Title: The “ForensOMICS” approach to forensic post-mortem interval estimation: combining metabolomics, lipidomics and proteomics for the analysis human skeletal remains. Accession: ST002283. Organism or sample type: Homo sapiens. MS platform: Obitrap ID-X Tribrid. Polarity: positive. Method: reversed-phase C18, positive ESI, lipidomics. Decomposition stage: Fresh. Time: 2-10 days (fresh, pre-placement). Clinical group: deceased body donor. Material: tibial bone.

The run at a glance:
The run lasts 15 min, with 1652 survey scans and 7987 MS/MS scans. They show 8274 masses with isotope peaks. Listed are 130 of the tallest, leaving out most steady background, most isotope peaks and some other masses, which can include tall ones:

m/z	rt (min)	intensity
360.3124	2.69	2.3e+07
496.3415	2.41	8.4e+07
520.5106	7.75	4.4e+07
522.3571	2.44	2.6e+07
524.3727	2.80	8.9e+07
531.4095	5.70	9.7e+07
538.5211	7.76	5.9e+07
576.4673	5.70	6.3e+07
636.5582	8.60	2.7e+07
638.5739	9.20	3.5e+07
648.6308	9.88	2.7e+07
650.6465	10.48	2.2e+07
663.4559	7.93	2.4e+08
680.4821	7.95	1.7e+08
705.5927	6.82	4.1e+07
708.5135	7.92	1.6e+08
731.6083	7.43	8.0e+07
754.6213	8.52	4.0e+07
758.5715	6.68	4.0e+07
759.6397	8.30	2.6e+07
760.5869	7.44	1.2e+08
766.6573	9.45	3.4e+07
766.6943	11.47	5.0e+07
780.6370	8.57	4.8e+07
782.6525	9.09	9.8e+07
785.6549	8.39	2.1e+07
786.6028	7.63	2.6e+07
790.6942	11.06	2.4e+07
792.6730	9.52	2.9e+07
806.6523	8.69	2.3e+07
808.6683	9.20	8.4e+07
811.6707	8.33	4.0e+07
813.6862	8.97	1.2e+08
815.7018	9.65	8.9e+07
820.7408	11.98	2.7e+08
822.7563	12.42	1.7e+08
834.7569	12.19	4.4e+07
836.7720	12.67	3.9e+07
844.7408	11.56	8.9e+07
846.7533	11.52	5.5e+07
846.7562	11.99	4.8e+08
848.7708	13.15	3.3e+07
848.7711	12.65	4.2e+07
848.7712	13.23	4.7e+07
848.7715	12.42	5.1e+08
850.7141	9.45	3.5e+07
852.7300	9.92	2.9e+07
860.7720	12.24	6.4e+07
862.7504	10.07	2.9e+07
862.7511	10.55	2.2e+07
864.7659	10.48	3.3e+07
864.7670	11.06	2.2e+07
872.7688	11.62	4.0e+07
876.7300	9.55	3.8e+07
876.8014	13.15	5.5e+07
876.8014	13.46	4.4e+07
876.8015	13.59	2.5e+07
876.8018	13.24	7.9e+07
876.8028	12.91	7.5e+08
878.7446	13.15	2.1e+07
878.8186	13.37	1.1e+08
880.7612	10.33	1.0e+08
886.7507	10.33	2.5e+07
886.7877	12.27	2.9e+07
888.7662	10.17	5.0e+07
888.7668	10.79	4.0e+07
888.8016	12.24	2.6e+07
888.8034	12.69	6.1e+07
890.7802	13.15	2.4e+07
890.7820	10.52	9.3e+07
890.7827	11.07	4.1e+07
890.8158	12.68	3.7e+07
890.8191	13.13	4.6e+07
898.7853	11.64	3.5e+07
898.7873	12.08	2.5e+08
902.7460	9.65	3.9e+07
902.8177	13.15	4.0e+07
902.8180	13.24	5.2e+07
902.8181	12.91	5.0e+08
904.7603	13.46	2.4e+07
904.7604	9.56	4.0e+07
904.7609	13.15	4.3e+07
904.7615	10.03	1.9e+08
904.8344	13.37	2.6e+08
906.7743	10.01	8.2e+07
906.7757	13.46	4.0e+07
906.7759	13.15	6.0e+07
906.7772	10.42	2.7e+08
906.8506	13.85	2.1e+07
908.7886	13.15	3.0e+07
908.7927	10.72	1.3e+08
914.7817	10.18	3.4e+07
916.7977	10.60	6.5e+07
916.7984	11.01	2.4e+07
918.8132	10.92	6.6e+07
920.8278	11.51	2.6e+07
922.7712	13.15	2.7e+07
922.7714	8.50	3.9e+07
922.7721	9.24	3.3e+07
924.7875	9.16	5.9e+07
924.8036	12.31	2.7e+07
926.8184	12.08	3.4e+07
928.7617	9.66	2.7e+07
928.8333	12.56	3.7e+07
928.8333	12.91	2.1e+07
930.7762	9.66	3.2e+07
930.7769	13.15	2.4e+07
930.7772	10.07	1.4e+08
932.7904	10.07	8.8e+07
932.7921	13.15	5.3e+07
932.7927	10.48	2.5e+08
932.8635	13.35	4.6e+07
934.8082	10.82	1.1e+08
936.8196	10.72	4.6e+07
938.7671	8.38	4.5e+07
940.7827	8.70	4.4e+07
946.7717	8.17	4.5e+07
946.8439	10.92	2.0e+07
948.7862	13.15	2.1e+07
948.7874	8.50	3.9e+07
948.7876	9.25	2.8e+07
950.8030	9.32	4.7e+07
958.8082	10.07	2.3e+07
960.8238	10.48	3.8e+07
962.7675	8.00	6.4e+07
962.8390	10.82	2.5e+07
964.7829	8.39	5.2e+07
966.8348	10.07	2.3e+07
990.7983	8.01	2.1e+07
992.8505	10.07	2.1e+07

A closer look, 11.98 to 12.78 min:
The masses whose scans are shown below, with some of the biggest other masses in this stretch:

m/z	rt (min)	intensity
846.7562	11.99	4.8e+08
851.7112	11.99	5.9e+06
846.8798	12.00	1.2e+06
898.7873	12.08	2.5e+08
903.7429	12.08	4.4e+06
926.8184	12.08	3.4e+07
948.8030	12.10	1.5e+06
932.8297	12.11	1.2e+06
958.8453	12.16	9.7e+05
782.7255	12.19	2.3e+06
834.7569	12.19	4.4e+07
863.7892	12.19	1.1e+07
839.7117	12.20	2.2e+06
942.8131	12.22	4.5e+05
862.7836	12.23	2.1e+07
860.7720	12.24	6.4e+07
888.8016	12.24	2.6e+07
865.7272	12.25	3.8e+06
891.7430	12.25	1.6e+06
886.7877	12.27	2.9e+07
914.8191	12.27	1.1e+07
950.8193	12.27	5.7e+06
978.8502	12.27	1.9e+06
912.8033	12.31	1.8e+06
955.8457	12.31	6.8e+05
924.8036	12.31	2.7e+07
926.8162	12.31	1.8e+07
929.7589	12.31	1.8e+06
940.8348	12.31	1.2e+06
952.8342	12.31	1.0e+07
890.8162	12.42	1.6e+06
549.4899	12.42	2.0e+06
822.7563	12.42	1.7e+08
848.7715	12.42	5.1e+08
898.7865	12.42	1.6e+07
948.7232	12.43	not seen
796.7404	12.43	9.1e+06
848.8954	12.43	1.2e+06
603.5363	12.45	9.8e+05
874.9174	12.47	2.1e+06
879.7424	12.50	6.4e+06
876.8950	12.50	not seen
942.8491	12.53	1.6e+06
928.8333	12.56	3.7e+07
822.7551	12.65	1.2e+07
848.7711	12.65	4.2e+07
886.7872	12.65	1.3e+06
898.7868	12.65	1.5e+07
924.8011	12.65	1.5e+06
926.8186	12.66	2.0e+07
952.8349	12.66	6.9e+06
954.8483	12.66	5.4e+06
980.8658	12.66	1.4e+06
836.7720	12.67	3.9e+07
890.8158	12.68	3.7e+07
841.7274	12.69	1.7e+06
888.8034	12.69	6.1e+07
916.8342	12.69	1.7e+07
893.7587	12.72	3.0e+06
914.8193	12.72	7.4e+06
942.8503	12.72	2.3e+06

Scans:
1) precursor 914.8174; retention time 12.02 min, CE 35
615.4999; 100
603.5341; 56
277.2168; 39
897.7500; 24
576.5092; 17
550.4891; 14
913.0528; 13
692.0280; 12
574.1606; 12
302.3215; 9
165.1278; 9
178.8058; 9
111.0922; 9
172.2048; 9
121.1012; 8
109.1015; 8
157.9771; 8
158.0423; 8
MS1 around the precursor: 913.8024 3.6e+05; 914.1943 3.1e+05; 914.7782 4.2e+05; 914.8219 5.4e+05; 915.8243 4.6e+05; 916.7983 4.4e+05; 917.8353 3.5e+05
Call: Ion formula probably C58H108NO6+. The spectrum may be mixed.
Assigned peaks: m/z 109.1015 C8H13+ | m/z 165.1278 C11H17O+ | m/z 277.2168 C18H29O2+ | m/z 576.5092 C37H68O4+• | m/z 603.5341 C39H71O4+ | m/z 615.4999 C39H67O5+

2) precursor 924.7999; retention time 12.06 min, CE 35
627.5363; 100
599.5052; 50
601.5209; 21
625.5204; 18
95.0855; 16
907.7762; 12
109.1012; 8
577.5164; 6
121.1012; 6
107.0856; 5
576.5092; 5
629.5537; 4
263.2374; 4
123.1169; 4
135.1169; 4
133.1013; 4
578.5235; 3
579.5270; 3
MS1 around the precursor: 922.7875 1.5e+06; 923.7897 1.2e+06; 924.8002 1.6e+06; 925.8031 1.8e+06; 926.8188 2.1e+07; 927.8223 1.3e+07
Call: Lipid: TG 56:6 (C59H102O6, [M+NH4]+).
Assigned peaks: m/z 95.0855 C7H11+ | m/z 107.0856 C8H11+ | m/z 109.1012 C8H13+ | m/z 599.5052 C39H67O4+ | m/z 601.5209 C39H69O4+ | m/z 625.5204 C41H69O4+ | m/z 627.5363 C41H71O4+ | m/z 629.5537 C41H73O4+ | m/z 907.7762 C59H103O6+ (NH3 lost)

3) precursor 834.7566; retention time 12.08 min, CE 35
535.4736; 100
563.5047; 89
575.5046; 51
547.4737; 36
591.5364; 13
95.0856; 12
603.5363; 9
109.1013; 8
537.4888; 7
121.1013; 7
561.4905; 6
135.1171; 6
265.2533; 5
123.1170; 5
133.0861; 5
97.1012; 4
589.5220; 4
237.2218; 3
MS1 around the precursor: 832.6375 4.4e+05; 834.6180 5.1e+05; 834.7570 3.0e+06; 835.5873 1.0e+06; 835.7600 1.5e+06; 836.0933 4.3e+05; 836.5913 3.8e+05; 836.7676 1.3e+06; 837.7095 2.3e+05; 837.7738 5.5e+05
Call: Level 3: TG 49:2 | C52H96O6 | [M+NH4]+.
Assigned peaks: m/z 95.0856 C7H11+ | m/z 97.1012 C7H13+ | m/z 109.1013 C8H13+ | m/z 123.1170 C9H15+ | m/z 265.2533 C18H33O+ | m/z 535.4736 C34H63O4+ | m/z 537.4888 C34H65O4+ | m/z 547.4737 C35H63O4+ | m/z 561.4905 C36H65O4+ | m/z 563.5047 C36H67O4+ | m/z 575.5046 C37H67O4+ | m/z 591.5364 C38H71O4+ | m/z 603.5363 C39H71O4+

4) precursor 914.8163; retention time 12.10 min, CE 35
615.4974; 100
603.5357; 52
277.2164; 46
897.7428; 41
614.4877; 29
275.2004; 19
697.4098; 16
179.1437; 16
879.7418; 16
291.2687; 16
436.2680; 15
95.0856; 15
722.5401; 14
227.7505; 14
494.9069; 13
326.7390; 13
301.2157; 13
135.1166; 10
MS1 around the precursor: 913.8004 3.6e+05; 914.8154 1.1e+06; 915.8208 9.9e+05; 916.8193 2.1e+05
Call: Likely formula C58H104O6 ([M+NH4]+, ion C58H108NO6+).
Assigned peaks: m/z 95.0856 C7H11+ | m/z 179.1437 C12H19O+ | m/z 275.2004 C18H27O2+ | m/z 277.2164 C18H29O2+ | m/z 291.2687 C20H35O+ | m/z 301.2157 C20H29O2+ | m/z 436.2680 C24H38NO6+ | m/z 603.5357 C39H71O4+ | m/z 615.4974 C39H67O5+

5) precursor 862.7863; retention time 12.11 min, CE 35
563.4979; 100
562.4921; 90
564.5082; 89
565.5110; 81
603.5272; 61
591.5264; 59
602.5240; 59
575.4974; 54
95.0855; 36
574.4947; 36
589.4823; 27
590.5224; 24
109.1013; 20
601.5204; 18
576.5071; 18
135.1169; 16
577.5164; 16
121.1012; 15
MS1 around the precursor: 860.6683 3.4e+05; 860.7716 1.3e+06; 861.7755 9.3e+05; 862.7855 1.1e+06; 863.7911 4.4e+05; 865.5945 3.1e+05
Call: Ion formula C54H104NO6+; adduct and structure open. This scan alone may not settle the call.

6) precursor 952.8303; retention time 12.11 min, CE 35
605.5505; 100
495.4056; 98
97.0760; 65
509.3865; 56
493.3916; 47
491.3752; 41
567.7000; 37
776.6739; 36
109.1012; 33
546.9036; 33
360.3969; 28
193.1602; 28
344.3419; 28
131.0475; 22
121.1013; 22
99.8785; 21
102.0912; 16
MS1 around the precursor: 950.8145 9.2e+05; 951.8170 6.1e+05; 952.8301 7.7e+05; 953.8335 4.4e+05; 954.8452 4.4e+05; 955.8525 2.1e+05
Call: Ion formula probably C61H110NO6+. This scan alone may not settle the call.
Assigned peaks: m/z 109.1012 C8H13+ | m/z 491.3752 C30H51O5+ | m/z 493.3916 C33H51NO2+• | m/z 495.4056 C30H55O5+ | m/z 509.3865 C33H51NO3+• | m/z 605.5505 C39H73O4+ | m/z 776.6739 C48H90NO6+

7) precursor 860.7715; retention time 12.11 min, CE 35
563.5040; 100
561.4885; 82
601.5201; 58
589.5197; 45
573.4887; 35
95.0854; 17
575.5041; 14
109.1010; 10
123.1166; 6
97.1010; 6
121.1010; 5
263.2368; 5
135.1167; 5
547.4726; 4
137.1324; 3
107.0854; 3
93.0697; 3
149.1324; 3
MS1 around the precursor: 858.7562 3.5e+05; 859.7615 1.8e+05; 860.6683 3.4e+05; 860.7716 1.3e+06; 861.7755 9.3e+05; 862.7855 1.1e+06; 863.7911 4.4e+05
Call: Lipid: TG 51:3 (C54H98O6, [M+NH4]+).
Assigned peaks: m/z 95.0854 C7H11+ | m/z 97.1010 C7H13+ | m/z 109.1010 C8H13+ | m/z 123.1166 C9H15+ | m/z 263.2368 C18H31O+ | m/z 561.4885 C36H65O4+ | m/z 563.5040 C36H67O4+ | m/z 573.4887 C37H65O4+ | m/z 575.5041 C37H67O4+ | m/z 589.5197 C38H69O4+ | m/z 601.5201 C39H69O4+

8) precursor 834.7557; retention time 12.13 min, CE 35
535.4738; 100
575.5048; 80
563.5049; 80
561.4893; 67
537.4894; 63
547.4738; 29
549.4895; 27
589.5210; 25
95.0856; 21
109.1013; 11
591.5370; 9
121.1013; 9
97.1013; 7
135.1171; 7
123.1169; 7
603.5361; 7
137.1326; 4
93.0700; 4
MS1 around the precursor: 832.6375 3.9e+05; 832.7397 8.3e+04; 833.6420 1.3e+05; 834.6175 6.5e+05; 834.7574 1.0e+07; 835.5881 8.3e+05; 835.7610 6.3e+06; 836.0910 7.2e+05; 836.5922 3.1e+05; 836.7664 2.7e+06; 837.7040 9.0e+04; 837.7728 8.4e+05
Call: Lipid: TG 49:2 (C52H96O6, [M+NH4]+).
Assigned peaks: m/z 93.0700 C7H9+ | m/z 95.0856 C7H11+ | m/z 97.1013 C7H13+ | m/z 109.1013 C8H13+ | m/z 123.1169 C9H15+ | m/z 137.1326 C10H17+ | m/z 535.4738 C34H63O4+ | m/z 537.4894 C34H65O4+ | m/z 547.4738 C35H63O4+ | m/z 549.4895 C35H65O4+ | m/z 561.4893 C36H65O4+ | m/z 563.5049 C36H67O4+ | m/z 575.5048 C37H67O4+ | m/z 589.5210 C38H69O4+ | m/z 591.5370 C38H71O4+ | m/z 603.5361 C39H71O4+

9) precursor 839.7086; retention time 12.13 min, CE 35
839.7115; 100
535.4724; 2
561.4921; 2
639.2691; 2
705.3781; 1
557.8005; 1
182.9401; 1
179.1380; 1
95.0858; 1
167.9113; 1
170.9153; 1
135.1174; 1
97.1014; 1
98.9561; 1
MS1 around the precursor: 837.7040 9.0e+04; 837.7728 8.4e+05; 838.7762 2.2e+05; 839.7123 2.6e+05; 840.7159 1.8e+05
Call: Comes out with scan 3, and the two masses fit one molecule, C52H96O6, as [M+NH4]+ there and [M+Na]+ here. That would make the ion C52H96NaO6+.

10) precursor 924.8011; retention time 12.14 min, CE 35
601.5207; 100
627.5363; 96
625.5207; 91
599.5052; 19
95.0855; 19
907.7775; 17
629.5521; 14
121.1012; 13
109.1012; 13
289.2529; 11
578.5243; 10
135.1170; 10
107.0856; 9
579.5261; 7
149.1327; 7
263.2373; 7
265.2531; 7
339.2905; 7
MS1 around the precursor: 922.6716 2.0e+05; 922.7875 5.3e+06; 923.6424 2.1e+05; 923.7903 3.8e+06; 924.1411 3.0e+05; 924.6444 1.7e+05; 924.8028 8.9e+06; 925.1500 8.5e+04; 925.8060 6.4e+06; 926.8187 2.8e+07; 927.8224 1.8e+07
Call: Lipid: TG 56:6 (C59H102O6, [M+NH4]+). Only the total of carbons and double bonds is known.
Assigned peaks: m/z 95.0855 C7H11+ | m/z 107.0856 C8H11+ | m/z 109.1012 C8H13+ | m/z 149.1327 C11H17+ | m/z 263.2373 C18H31O+ | m/z 265.2531 C18H33O+ | m/z 289.2529 C20H33O+ | m/z 339.2905 C21H39O3+ | m/z 599.5052 C39H67O4+ | m/z 601.5207 C39H69O4+ | m/z 625.5207 C41H69O4+ | m/z 627.5363 C41H71O4+ | m/z 629.5521 C41H73O4+ | m/z 907.7775 C59H103O6+ (NH3 lost)

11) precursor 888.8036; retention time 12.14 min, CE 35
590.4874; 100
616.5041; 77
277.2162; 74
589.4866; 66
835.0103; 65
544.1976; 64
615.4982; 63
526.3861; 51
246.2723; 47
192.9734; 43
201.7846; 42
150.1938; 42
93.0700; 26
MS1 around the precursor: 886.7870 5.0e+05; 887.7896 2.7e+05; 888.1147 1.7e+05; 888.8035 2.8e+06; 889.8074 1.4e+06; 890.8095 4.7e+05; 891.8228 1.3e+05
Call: Ion formula probably C56H106NO6+. Much of the strong signal is not assigned to this ion.

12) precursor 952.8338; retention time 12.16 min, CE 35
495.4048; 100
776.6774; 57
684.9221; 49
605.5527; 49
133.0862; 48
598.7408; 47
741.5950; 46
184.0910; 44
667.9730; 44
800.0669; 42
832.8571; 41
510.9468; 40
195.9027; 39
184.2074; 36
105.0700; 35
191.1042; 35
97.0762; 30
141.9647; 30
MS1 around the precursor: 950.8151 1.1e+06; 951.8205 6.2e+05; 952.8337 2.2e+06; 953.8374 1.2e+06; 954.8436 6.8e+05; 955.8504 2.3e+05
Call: Ion formula probably C61H110NO6+.

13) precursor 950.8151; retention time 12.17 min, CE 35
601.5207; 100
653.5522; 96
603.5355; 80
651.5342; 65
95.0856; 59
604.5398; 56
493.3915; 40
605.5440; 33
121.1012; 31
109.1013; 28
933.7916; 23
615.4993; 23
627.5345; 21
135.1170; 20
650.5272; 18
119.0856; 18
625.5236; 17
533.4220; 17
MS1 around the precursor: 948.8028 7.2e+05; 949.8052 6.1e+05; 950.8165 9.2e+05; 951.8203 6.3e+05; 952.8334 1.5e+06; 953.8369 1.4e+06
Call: Ion formula C61H108NO6+; adduct and structure open. Class: Glycerolipids. This scan alone may not settle the call.
Assigned peaks: m/z 95.0856 C7H11+ | m/z 109.1013 C8H13+ | m/z 119.0856 C9H11+ | m/z 493.3915 C33H51NO2+• | m/z 533.4220 C33H57O5+ | m/z 601.5207 C39H69O4+ | m/z 603.5355 C39H71O4+ | m/z 615.4993 C39H67O5+ | m/z 627.5345 C41H71O4+ | m/z 650.5272 C43H70O4+• | m/z 651.5342 C43H71O4+ | m/z 653.5522 C43H73O4+ | m/z 933.7916 C61H105O6+ (NH3 lost)

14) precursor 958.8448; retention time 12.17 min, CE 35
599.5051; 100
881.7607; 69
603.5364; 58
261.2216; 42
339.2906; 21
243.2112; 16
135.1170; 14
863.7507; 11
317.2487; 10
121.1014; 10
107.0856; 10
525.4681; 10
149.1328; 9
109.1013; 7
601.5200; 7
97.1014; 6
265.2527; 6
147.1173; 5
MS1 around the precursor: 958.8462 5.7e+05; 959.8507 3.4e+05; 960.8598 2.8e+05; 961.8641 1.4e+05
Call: Small ions: 149.1328 C11H17+, 147.1173 C11H15+, 109.1013 C8H13+, 107.0856 C8H11+, 97.1014 C7H13+. No confident formula. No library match.

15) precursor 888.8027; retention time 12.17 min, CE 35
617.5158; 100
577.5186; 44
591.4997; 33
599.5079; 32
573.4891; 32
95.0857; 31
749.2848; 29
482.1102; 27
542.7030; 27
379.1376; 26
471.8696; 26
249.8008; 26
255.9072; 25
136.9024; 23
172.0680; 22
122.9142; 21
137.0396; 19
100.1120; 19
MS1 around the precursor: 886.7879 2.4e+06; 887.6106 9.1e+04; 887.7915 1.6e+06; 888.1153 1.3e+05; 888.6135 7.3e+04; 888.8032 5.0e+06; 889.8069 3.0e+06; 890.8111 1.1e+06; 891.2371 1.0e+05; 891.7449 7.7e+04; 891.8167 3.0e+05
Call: Ion formula probably C56H106NO6+.

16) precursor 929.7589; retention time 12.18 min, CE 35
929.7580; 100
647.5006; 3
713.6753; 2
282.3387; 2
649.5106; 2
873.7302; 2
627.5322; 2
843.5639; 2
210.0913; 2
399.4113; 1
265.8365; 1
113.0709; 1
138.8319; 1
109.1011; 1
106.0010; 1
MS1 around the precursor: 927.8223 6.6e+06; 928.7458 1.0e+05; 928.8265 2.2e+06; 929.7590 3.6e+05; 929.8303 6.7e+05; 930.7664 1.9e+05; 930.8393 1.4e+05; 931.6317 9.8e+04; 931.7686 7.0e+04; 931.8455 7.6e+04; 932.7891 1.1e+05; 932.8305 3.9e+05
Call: Ion formula probably C61H101O6+. This scan alone may not settle the call. The spectrum may be mixed.

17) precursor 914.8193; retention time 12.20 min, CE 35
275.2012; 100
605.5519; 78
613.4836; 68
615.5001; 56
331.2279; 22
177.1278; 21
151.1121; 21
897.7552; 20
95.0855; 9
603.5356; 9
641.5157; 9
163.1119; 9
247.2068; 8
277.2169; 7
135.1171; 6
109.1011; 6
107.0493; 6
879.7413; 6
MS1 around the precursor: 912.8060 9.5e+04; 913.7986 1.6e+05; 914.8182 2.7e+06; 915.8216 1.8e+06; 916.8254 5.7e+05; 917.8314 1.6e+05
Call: Ion formula probably C58H108NO6+.
Assigned peaks: m/z 95.0855 C7H11+ | m/z 107.0493 C7H7O+ | m/z 109.1011 C8H13+ | m/z 151.1121 C10H15O+ | m/z 163.1119 C11H15O+ | m/z 177.1278 C12H17O+ | m/z 247.2068 C17H27O+ | m/z 275.2012 C18H27O2+ | m/z 277.2169 C18H29O2+ | m/z 331.2279 C21H31O3+ | m/z 603.5356 C39H71O4+ | m/z 605.5519 C39H73O4+ | m/z 615.5001 C39H67O5+

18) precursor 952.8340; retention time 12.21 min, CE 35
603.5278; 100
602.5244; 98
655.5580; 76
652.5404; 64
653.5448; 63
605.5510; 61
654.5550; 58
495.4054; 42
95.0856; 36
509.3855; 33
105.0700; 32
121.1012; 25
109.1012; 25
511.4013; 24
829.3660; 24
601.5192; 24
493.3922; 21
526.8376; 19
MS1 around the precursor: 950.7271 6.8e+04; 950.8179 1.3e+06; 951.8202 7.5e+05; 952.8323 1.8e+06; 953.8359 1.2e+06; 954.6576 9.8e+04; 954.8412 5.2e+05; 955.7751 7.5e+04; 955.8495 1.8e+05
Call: Ion formula probably C61H110NO6+.

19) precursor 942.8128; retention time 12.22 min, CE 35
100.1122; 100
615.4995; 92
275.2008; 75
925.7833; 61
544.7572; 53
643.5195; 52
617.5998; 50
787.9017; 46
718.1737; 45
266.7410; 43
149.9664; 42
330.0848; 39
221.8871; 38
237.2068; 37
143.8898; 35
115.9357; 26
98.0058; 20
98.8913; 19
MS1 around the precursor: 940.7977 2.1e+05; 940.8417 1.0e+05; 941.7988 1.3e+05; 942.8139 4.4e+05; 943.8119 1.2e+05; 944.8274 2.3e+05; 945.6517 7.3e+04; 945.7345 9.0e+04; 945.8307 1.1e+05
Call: Neutral losses: NH3 to 925.7833. Small ions: 100.1122 C6H14N+. No confident formula. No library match.

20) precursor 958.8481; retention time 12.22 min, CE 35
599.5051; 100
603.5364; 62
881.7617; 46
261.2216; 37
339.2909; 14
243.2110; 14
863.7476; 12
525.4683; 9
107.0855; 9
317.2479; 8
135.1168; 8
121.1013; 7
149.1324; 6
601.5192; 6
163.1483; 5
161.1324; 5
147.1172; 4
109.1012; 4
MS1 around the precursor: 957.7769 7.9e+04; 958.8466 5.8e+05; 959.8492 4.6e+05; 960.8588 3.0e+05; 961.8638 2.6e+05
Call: Small ions: 163.1483 C12H19+, 149.1324 C11H17+, 107.0855 C8H11+. No confident formula. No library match.

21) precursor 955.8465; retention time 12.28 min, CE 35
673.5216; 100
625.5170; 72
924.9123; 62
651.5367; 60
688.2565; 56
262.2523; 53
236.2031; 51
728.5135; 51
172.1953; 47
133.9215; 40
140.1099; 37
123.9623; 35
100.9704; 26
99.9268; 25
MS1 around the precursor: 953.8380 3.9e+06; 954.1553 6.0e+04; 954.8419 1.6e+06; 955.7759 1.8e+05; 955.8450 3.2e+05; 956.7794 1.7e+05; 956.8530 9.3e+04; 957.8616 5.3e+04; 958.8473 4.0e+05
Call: Ion formula probably C60H111N2O6+. This ion alone may not settle the call.

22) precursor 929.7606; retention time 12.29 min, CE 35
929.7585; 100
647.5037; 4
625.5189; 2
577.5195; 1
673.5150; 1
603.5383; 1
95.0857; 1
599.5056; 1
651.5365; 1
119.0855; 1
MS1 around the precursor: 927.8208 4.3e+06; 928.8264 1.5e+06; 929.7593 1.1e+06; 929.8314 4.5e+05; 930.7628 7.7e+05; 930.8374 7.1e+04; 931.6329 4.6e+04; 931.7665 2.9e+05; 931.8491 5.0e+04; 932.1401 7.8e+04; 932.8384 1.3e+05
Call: Ion formula probably C59H102NaO6+.
Assigned peaks: m/z 95.0857 C7H11+ | m/z 119.0855 C9H11+ | m/z 599.5056 C39H67O4+ | m/z 651.5365 C43H71O4+ | m/z 673.5150 C43H70NaO4+ | m/z 929.7585 precursor

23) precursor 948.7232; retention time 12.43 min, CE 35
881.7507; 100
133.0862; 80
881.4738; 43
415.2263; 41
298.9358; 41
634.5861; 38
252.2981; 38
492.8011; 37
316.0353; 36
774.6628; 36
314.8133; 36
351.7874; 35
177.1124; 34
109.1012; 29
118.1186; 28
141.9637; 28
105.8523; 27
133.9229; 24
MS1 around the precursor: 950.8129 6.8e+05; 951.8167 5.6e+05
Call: Small ions: 133.0862 C6H13O3+, 109.1012 C8H13+. Commonly read as 133.0862 (polyethylene glycol unit), though other structures fit. No confident formula. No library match.

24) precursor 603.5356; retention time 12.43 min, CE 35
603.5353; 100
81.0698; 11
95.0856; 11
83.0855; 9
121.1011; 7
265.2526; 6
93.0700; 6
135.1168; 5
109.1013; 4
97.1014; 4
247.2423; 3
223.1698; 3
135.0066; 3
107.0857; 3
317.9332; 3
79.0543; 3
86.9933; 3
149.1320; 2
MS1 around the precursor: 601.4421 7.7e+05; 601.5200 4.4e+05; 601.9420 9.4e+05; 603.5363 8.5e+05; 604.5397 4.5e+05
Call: Likely formula C39H72O5 ([M+H-H2O]+, ion C39H71O4+). Class: Glycerolipids.
Assigned peaks: m/z 79.0543 C6H7+ | m/z 81.0698 C6H9+ | m/z 83.0855 C6H11+ | m/z 93.0700 C7H9+ | m/z 95.0856 C7H11+ | m/z 97.1014 C7H13+ | m/z 107.0857 C8H11+ | m/z 109.1013 C8H13+ | m/z 149.1320 C11H17+ | m/z 223.1698 C14H23O2+ | m/z 247.2423 C18H31+ | m/z 265.2526 C18H33O+ | m/z 603.5353 precursor

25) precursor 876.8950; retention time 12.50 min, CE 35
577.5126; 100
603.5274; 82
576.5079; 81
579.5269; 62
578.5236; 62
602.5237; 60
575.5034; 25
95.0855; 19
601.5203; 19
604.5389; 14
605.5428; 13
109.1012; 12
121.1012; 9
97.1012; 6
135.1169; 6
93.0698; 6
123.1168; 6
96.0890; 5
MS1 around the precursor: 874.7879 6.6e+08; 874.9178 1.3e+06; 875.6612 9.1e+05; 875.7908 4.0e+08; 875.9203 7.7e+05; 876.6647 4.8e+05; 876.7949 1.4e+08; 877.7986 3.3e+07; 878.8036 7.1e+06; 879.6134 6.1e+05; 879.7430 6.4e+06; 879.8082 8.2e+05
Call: Small ions: 123.1168 C9H15+, 109.1012 C8H13+, 97.1012 C7H13+, 95.0855 C7H11+, 93.0698 C7H9+. No confident formula. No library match.

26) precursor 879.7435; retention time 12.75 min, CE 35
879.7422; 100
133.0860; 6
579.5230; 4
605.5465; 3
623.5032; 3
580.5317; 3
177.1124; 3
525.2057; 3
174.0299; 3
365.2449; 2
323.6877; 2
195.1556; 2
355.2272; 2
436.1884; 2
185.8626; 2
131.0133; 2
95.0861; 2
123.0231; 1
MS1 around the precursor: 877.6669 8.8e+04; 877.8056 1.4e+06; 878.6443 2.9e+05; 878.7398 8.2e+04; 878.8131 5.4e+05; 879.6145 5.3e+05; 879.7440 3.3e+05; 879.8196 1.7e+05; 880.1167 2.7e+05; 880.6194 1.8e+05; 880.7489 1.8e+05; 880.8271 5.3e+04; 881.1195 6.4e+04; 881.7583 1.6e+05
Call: Likely formula C55H100O6 ([M+Na]+, ion C55H100NaO6+). Class: Glycerolipids. This scan alone may not settle the call. The spectrum may be mixed.
Assigned peaks: m/z 95.0861 C7H11+ | m/z 355.2272 C23H31O3+ | m/z 365.2449 C23H34NaO2+ | m/z 605.5465 C37H74NaO4+ | m/z 623.5032 C39H68NaO4+ | m/z 879.7422 precursor

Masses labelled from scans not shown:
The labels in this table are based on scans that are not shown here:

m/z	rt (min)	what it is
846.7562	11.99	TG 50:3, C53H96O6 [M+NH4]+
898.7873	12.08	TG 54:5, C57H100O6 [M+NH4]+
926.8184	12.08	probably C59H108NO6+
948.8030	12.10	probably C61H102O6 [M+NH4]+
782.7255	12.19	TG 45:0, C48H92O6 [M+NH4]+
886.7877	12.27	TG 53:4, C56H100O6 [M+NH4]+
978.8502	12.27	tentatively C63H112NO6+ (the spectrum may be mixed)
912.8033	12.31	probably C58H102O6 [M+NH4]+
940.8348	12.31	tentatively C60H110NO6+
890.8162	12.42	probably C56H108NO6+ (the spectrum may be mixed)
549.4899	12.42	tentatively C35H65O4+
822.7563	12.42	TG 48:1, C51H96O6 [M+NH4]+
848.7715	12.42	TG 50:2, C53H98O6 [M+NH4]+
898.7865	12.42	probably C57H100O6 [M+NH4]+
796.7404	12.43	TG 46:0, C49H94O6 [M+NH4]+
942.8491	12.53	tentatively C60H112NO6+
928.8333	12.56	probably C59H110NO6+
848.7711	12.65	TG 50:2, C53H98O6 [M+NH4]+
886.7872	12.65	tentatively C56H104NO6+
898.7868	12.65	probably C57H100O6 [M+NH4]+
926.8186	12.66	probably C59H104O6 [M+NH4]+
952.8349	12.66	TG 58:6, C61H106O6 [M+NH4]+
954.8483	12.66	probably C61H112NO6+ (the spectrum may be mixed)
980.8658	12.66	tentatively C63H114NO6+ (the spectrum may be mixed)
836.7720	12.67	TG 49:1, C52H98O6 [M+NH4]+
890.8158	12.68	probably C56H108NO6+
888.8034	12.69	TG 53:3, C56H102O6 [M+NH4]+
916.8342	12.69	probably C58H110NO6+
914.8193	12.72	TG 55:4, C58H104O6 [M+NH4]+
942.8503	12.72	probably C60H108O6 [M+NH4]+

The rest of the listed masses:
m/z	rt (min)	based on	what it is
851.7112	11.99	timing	probably [M+Na]+ of the molecule that gives 846.7562 (TG 50:3)
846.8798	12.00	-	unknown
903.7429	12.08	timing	probably [M+Na]+ of the molecule that gives 898.7873 (TG 54:5)
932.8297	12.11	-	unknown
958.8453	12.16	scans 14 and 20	unknown
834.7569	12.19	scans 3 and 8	TG 49:2, C52H96O6 [M+NH4]+
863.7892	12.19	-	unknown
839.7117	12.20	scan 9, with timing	probably [M+Na]+ of the molecule that gives 834.7569 (TG 49:2)
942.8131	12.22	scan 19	unknown
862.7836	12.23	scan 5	probably C54H104NO6+
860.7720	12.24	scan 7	TG 51:3, C54H98O6 [M+NH4]+
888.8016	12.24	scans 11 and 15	tentatively C56H106NO6+ (the spectrum may be mixed)
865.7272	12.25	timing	probably [M+Na]+ of the molecule that gives 860.7720 (TG 51:3)
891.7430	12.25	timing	probably [M+Na]+ of the molecule that gives 886.7877 (TG 53:4)
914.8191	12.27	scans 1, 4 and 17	probably C58H104O6 [M+NH4]+
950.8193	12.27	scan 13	probably C61H108NO6+
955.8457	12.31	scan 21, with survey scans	probably an isotope peak of 952.8342, and not the ion that its scan alone suggests
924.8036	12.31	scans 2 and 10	TG 56:6, C59H102O6 [M+NH4]+
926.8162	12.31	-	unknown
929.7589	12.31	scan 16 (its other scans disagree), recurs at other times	tentatively C61H101O6+ (the spectrum may be mixed) (perhaps background, or a peak's tail)
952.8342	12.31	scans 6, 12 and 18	tentatively C61H110NO6+
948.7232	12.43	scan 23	unknown
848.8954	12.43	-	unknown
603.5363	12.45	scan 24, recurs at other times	probably C39H72O5 [M+H-H2O]+ (perhaps background, or a peak's tail)
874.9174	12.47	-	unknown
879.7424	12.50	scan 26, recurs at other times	probably C55H100O6 [M+Na]+ (the spectrum may be mixed) (perhaps background, or a peak's tail)
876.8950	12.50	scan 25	unknown
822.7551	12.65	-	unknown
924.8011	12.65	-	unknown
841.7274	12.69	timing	probably [M+Na]+ of the molecule that gives 836.7720 (TG 49:1)
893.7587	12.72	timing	probably [M+Na]+ of the molecule that gives 888.8034 (TG 53:3)

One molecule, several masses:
- At 11.99 min, 2 masses probably come from one molecule, TG 50:3 (C53H96O6): 846.7562 [M+NH4]+ and 851.7112 [M+Na]+.
- At 12.08 min, 2 masses probably come from one molecule, TG 54:5 (C57H100O6): 898.7873 [M+NH4]+ and 903.7429 [M+Na]+.
- At 12.19 min, 2 masses probably come from one molecule, TG 49:2 (C52H96O6): 834.7569 [M+NH4]+ and 839.7117 [M+Na]+.
- At 12.24 min, 2 masses probably come from one molecule, TG 51:3 (C54H98O6): 860.7720 [M+NH4]+ and 865.7272 [M+Na]+.
- At 12.27 min, 2 masses probably come from one molecule, TG 53:4 (C56H100O6): 886.7877 [M+NH4]+ and 891.7430 [M+Na]+.
- At 12.67 min, 2 masses probably come from one molecule, TG 49:1 (C52H98O6): 836.7720 [M+NH4]+ and 841.7274 [M+Na]+.
- At 12.69 min, 2 masses probably come from one molecule, TG 53:3 (C56H102O6): 888.8034 [M+NH4]+ and 893.7587 [M+Na]+.